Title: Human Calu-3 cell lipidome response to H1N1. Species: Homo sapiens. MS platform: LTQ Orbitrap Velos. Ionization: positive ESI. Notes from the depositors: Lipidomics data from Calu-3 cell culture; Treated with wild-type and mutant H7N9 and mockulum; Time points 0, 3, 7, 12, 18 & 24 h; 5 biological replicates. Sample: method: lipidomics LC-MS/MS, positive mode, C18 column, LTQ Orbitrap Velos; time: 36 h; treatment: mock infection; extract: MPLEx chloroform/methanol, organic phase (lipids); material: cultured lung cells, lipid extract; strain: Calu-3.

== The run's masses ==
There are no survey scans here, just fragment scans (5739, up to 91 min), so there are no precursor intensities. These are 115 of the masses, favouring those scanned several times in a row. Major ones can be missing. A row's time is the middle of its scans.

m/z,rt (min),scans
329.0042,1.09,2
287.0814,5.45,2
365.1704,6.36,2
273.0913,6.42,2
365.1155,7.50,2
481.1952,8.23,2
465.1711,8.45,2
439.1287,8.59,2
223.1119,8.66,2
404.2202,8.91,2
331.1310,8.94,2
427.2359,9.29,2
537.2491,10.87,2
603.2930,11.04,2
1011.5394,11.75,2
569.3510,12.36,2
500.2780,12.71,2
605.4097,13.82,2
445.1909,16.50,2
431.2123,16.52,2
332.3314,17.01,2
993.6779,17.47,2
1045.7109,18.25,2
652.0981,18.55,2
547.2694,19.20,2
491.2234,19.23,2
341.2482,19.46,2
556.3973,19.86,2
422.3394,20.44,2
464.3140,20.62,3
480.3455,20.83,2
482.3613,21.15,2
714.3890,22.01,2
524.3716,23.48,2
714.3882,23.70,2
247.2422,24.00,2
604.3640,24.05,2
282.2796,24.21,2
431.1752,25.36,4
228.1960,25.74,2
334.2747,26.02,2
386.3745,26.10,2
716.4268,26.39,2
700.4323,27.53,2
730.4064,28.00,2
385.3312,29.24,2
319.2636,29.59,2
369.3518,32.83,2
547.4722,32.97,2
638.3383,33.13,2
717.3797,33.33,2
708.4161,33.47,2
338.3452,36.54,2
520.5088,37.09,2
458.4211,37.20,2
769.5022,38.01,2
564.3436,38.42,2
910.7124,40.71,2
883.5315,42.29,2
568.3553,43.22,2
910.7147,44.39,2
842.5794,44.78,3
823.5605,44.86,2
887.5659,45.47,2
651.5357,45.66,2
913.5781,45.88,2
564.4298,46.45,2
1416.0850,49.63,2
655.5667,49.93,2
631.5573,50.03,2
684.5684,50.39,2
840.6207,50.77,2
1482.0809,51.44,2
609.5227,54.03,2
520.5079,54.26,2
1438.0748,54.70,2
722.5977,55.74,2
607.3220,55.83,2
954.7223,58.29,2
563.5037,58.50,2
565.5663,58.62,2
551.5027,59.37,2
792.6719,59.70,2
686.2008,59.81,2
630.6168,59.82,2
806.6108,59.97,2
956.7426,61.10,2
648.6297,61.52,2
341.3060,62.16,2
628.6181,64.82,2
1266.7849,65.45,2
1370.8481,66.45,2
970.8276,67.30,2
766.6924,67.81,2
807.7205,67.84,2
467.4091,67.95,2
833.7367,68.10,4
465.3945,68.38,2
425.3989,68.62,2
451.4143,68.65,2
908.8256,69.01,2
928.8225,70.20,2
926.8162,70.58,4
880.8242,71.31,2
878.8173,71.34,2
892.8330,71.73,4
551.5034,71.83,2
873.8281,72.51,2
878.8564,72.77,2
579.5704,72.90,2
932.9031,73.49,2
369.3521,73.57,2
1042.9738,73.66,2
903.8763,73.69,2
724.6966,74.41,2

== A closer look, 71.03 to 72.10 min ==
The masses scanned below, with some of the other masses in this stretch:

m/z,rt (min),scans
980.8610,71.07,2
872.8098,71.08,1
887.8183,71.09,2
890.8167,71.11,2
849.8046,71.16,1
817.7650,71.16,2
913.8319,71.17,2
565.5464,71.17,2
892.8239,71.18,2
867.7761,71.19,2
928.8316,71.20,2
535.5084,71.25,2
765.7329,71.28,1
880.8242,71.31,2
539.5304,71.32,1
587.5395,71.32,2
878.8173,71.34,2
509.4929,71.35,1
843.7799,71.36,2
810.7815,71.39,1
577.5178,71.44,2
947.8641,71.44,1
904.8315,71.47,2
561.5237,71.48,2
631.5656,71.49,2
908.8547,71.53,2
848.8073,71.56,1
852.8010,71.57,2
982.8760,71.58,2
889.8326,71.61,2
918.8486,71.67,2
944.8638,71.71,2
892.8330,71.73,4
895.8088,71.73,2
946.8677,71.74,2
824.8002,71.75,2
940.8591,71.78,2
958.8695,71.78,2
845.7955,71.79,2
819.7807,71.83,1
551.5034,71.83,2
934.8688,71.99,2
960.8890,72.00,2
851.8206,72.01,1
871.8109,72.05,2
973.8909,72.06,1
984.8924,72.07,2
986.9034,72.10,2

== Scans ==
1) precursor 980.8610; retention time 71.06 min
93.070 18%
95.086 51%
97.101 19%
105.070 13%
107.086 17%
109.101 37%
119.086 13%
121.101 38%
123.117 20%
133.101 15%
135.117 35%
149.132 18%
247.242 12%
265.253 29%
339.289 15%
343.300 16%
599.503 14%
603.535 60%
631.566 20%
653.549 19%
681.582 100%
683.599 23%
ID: [M+NH4]+ of TG 60:6, C63H110O6 (rule-based lipid annotation).
Assigned peaks: 93.070 = C7H9+; 95.086 = C7H11+; 97.101 = C7H13+; 105.070 = C8H9+; 107.086 = C8H11+; 109.101 = C8H13+; 119.086 = C9H11+; 121.101 = C9H13+; 123.117 = C9H15+; 133.101 = C10H13+; 135.117 = C10H15+; 149.132 = C11H17+; 247.242 = C18H31+; 265.253 = C18H33O+; 339.289 = C21H39O3+; 343.300 = C24H39O+; 599.503 = C39H67O4+; 603.535 = C39H71O4+; 631.566 = C41H75O4+; 653.549 = C43H73O4+; 681.582 = C45H77O4+; 683.599 = C45H79O4+

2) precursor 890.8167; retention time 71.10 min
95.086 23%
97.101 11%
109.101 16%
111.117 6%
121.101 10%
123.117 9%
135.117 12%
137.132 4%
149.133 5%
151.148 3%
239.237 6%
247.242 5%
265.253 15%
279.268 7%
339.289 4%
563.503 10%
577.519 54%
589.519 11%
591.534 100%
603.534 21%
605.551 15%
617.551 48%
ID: Lipid: TG 53:2 (C56H104O6, [M+NH4]+).
Assigned peaks: 95.086 = C7H11+; 97.101 = C7H13+; 109.101 = C8H13+; 111.117 = C8H15+; 121.101 = C9H13+; 123.117 = C9H15+; 135.117 = C10H15+; 137.132 = C10H17+; 149.133 = C11H17+; 239.237 = C16H31O+; 247.242 = C18H31+; 265.253 = C18H33O+; 279.268 = C19H35O+; 563.503 = C36H67O4+; 577.519 = C37H69O4+; 589.519 = C38H69O4+; 591.534 = C38H71O4+; 603.534 = C39H71O4+; 605.551 = C39H73O4+; 617.551 = C40H73O4+

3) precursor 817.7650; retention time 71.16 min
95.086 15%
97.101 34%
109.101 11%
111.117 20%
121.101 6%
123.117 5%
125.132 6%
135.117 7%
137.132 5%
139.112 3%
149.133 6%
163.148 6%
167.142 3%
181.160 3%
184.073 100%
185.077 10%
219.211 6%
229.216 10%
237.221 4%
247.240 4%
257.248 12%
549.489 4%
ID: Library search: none. No formula scored well. Low-mass fragments fit 163.148 C12H19+, 149.133 C11H17+, 137.132 C10H17+, 135.117 C10H15+, 125.132 C9H17+, 123.117 C9H15+, 121.101 C9H13+, 111.117 C8H15+, 109.101 C8H13+, 97.101 C7H13+, 95.086 C7H11+.

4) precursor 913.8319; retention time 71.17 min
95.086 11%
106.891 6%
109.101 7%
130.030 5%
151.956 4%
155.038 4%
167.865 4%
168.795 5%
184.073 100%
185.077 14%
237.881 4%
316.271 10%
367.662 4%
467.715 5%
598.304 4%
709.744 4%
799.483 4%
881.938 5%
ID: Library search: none. No formula scored well. Low-mass fragments fit 109.101 C8H13+, 95.086 C7H11+.

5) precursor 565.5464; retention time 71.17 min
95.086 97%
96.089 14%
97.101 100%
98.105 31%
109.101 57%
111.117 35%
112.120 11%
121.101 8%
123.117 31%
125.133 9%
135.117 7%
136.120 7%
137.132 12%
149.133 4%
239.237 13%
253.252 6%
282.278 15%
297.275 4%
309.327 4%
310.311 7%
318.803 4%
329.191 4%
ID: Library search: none. Formula candidates: C39H69N2+, score 0.36. Low-mass fragments fit 137.132 C10H17+, 135.117 C10H15+, 125.133 C9H17+, 123.117 C9H15+, 121.101 C9H13+, 111.117 C8H15+, 109.101 C8H13+, 97.101 C7H13+, 95.086 C7H11+.

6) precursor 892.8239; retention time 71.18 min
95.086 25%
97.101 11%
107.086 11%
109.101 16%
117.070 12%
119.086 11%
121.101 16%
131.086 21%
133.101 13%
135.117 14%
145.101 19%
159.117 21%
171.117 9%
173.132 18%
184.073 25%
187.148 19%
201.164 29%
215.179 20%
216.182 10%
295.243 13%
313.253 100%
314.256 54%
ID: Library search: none. No formula scored well. Low-mass fragments fit 173.132 C13H17+, 171.117 C13H15+, 159.117 C12H15+, 145.101 C11H13+, 135.117 C10H15+, 133.101 C10H13+, 131.086 C10H11+, 121.101 C9H13+, 119.086 C9H11+, 117.070 C9H9+, 109.101 C8H13+, 107.086 C8H11+, 97.101 C7H13+, 95.086 C7H11+.

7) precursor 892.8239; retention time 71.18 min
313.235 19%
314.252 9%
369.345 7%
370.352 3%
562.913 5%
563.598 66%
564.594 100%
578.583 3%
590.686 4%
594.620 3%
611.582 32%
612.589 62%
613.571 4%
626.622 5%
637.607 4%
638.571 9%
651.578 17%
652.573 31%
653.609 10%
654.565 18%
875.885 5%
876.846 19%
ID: Best ion formula, uncertain: C56H108NO6+. What was isolated is the M+2 isotope of that ion.

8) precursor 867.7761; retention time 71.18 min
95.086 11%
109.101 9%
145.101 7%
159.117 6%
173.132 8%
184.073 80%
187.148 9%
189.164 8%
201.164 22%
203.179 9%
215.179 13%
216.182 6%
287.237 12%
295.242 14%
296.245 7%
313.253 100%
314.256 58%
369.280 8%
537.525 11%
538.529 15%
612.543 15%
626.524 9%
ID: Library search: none. No formula scored well. Low-mass fragments fit 173.132 C13H17+, 159.117 C12H15+, 145.101 C11H13+, 109.101 C8H13+, 95.086 C7H11+.

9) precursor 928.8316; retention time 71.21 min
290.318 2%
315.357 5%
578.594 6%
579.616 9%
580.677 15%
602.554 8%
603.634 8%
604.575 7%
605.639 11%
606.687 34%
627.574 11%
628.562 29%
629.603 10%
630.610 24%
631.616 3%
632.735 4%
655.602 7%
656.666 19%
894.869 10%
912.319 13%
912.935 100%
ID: Best ion formula, uncertain: C59H110NO6+.

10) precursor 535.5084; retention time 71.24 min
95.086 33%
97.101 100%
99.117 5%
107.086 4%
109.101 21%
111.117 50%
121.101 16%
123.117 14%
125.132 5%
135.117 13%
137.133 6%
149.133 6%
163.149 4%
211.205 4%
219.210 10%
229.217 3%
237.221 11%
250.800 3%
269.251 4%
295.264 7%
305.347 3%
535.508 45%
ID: Best ion formula, uncertain: C35H67O3+. Confidence 0.58.
Assigned peaks: 95.086 = C7H11+; 97.101 = C7H13+; 99.117 = C7H15+; 109.101 = C8H13+; 111.117 = C8H15+; 121.101 = C9H13+; 123.117 = C9H15+; 125.132 = C9H17+; 135.117 = C10H15+; 137.133 = C10H17+; 149.133 = C11H17+; 219.210 = C16H27+; 237.221 = C16H29O+; 295.264 = C19H35O2+; 535.508 = C35H67O3+ (precursor)

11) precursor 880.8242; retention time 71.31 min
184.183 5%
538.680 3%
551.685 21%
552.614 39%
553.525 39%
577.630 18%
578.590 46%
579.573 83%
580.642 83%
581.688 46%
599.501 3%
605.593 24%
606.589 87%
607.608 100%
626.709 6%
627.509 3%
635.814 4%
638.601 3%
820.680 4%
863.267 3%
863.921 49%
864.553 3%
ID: Best ion formula, uncertain: C55H108NO6+. What was isolated is the M+2 isotope of that ion.

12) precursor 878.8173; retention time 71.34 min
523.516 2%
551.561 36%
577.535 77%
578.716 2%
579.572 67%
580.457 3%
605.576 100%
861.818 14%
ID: Composition C55H108NO6+; not identified further. A better scan would help confirm this. Confidence 0.94.
Assigned peaks: 579.572 = C38H75O3+

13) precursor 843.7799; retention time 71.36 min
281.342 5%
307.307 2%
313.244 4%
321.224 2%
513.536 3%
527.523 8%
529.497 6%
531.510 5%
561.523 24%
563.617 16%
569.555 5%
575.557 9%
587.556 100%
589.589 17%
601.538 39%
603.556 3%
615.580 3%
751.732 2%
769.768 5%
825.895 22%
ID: Best ion formula, uncertain: C55H103O5+. A better scan would help confirm this.

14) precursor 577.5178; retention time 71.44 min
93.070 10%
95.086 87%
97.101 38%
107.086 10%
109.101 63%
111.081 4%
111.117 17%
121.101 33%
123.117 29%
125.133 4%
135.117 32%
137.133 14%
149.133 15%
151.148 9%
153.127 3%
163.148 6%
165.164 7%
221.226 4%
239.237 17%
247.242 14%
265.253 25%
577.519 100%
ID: Composition C37H69O4+; not identified further. Confidence 1.00. Class: Glycerolipids.
Assigned peaks: 93.070 = C7H9+; 95.086 = C7H11+; 97.101 = C7H13+; 107.086 = C8H11+; 109.101 = C8H13+; 111.081 = C7H11O+; 111.117 = C8H15+; 121.101 = C9H13+; 123.117 = C9H15+; 125.133 = C9H17+; 135.117 = C10H15+; 137.133 = C10H17+; 149.133 = C11H17+; 151.148 = C11H19+; 163.148 = C12H19+; 165.164 = C12H21+; 221.226 = C16H29+; 239.237 = C16H31O+; 247.242 = C18H31+; 265.253 = C18H33O+; 577.519 = C37H69O4+ (precursor)

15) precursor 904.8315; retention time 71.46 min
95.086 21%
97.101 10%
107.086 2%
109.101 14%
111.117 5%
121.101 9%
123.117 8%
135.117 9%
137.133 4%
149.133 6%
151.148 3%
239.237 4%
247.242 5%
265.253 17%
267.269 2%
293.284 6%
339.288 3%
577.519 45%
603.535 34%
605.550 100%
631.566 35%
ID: triacylglycerol; TG 54:2; C57H106O6; [M+NH4]+.
Assigned peaks: 95.086 = C7H11+; 97.101 = C7H13+; 109.101 = C8H13+; 111.117 = C8H15+; 121.101 = C9H13+; 123.117 = C9H15+; 135.117 = C10H15+; 149.133 = C11H17+; 247.242 = C18H31+; 265.253 = C18H33O+; 293.284 = C20H37O+; 577.519 = C37H69O4+; 603.535 = C39H71O4+; 605.550 = C39H73O4+; 631.566 = C41H75O4+

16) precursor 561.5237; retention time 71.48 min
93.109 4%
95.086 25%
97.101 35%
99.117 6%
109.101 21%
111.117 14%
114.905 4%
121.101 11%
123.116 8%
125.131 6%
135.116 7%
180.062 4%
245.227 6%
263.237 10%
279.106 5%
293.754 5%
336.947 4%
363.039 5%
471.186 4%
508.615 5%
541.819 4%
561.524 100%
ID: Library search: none. Formula candidates: C37H69O3+, score 0.50. The first would be C37H68O3 as [M+H]+. Under C37H69O3+: peaks explained: 263.237 C18H31O+, 135.116 C10H15+, 123.116 C9H15+, 121.101 C9H13+, 111.117 C8H15+, 109.101 C8H13+, 99.117 C7H15+, 97.101 C7H13+, 95.086 C7H11+.

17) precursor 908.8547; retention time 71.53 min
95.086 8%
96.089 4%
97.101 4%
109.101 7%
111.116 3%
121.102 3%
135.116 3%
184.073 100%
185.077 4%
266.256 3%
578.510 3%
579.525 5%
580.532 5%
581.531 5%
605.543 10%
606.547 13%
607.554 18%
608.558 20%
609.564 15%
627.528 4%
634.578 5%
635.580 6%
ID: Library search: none. No formula scored well. Low-mass fragments fit 109.101 C8H13+, 95.086 C7H11+.

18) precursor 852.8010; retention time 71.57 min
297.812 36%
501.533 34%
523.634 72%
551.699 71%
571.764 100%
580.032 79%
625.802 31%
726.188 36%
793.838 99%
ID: Best ion formula, uncertain: C53H106NO6+.

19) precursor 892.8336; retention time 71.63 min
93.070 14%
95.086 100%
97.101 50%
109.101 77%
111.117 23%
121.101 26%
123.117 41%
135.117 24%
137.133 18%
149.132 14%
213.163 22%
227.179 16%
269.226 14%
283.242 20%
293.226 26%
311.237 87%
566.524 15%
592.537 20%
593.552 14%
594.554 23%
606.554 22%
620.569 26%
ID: C56H110NO6+; most likely C56H106O6 as [M+NH4]+. No structure assigned. Confidence 0.88. Class: Glycerolipids.
Assigned peaks: 93.070 = C7H9+; 95.086 = C7H11+; 97.101 = C7H13+; 109.101 = C8H13+; 111.117 = C8H15+; 121.101 = C9H13+; 123.117 = C9H15+; 135.117 = C10H15+; 137.133 = C10H17+; 149.132 = C11H17+; 213.163 = C16H21+; 227.179 = C17H23+; 269.226 = C20H29+; 283.242 = C21H31+; 293.226 = C22H29+; 311.237 = C22H31O+; 593.552 = C38H73O4+

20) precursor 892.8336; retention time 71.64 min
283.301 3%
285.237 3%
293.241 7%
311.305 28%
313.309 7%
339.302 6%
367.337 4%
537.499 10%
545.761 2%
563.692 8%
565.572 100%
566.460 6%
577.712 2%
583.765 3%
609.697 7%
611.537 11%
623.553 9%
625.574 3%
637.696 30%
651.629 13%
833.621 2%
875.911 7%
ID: Best ion formula, uncertain: C56H110NO6+.

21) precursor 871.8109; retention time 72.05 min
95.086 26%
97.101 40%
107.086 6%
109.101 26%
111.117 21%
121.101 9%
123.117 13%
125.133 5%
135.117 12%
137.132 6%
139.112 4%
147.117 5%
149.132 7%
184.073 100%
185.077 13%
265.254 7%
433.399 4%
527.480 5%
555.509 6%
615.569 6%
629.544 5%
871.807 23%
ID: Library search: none. No formula scored well. Low-mass fragments fit 149.132 C11H17+, 137.132 C10H17+, 135.117 C10H15+, 125.133 C9H17+, 123.117 C9H15+, 121.101 C9H13+, 111.117 C8H15+, 109.101 C8H13+, 107.086 C8H11+, 97.101 C7H13+, 95.086 C7H11+.

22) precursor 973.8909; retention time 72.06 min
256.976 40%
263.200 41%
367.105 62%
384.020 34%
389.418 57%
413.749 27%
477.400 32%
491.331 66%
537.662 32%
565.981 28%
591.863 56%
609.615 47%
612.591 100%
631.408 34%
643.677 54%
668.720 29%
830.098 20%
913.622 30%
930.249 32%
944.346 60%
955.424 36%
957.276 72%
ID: Best ion formula, uncertain: C61H117N2O6+. Another ion of the same compound would help confirm this.

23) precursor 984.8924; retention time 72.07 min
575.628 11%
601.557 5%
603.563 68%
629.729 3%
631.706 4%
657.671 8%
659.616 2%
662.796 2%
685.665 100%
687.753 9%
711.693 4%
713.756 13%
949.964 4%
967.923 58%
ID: Composition C63H118NO6+; not identified further. A better scan would help confirm this.

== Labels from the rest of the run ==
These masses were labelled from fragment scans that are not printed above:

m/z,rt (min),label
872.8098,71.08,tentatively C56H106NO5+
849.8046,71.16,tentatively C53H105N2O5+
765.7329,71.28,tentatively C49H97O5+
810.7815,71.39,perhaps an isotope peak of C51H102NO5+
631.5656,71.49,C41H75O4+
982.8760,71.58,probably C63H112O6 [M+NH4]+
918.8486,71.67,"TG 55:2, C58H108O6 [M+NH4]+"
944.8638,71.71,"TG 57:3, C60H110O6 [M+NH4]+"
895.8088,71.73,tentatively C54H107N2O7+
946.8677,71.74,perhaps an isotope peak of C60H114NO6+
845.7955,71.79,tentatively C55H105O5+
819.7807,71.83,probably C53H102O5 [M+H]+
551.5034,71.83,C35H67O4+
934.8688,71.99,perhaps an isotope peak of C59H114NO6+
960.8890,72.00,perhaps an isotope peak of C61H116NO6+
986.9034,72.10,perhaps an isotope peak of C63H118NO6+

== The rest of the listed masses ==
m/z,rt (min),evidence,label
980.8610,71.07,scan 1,"TG 60:6, C63H110O6 [M+NH4]+"
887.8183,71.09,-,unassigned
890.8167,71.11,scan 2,"TG 53:2, C56H104O6 [M+NH4]+"
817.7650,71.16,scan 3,unassigned
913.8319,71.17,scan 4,unassigned
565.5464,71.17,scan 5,unassigned
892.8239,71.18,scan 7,perhaps an isotope peak of C56H108NO6+
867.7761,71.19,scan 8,unassigned
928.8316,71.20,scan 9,tentatively C59H110NO6+
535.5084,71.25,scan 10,tentatively C35H67O3+
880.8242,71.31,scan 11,perhaps an isotope peak of C55H108NO6+
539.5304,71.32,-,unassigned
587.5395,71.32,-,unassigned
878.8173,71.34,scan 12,probably C55H108NO6+
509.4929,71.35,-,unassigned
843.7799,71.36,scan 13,tentatively C55H103O5+
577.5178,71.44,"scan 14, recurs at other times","C37H69O4+ (perhaps background, or a peak's tail)"
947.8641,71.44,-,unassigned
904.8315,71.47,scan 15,"TG 54:2, C57H106O6 [M+NH4]+"
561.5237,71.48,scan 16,unassigned
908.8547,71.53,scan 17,unassigned
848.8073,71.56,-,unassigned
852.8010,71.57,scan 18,tentatively C53H106NO6+
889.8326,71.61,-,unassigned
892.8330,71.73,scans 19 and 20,probably C56H106O6 [M+NH4]+
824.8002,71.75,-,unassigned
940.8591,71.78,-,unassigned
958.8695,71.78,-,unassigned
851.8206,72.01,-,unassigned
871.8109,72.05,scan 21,unassigned
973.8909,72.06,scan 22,tentatively C61H117N2O6+
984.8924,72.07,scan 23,probably C63H118NO6+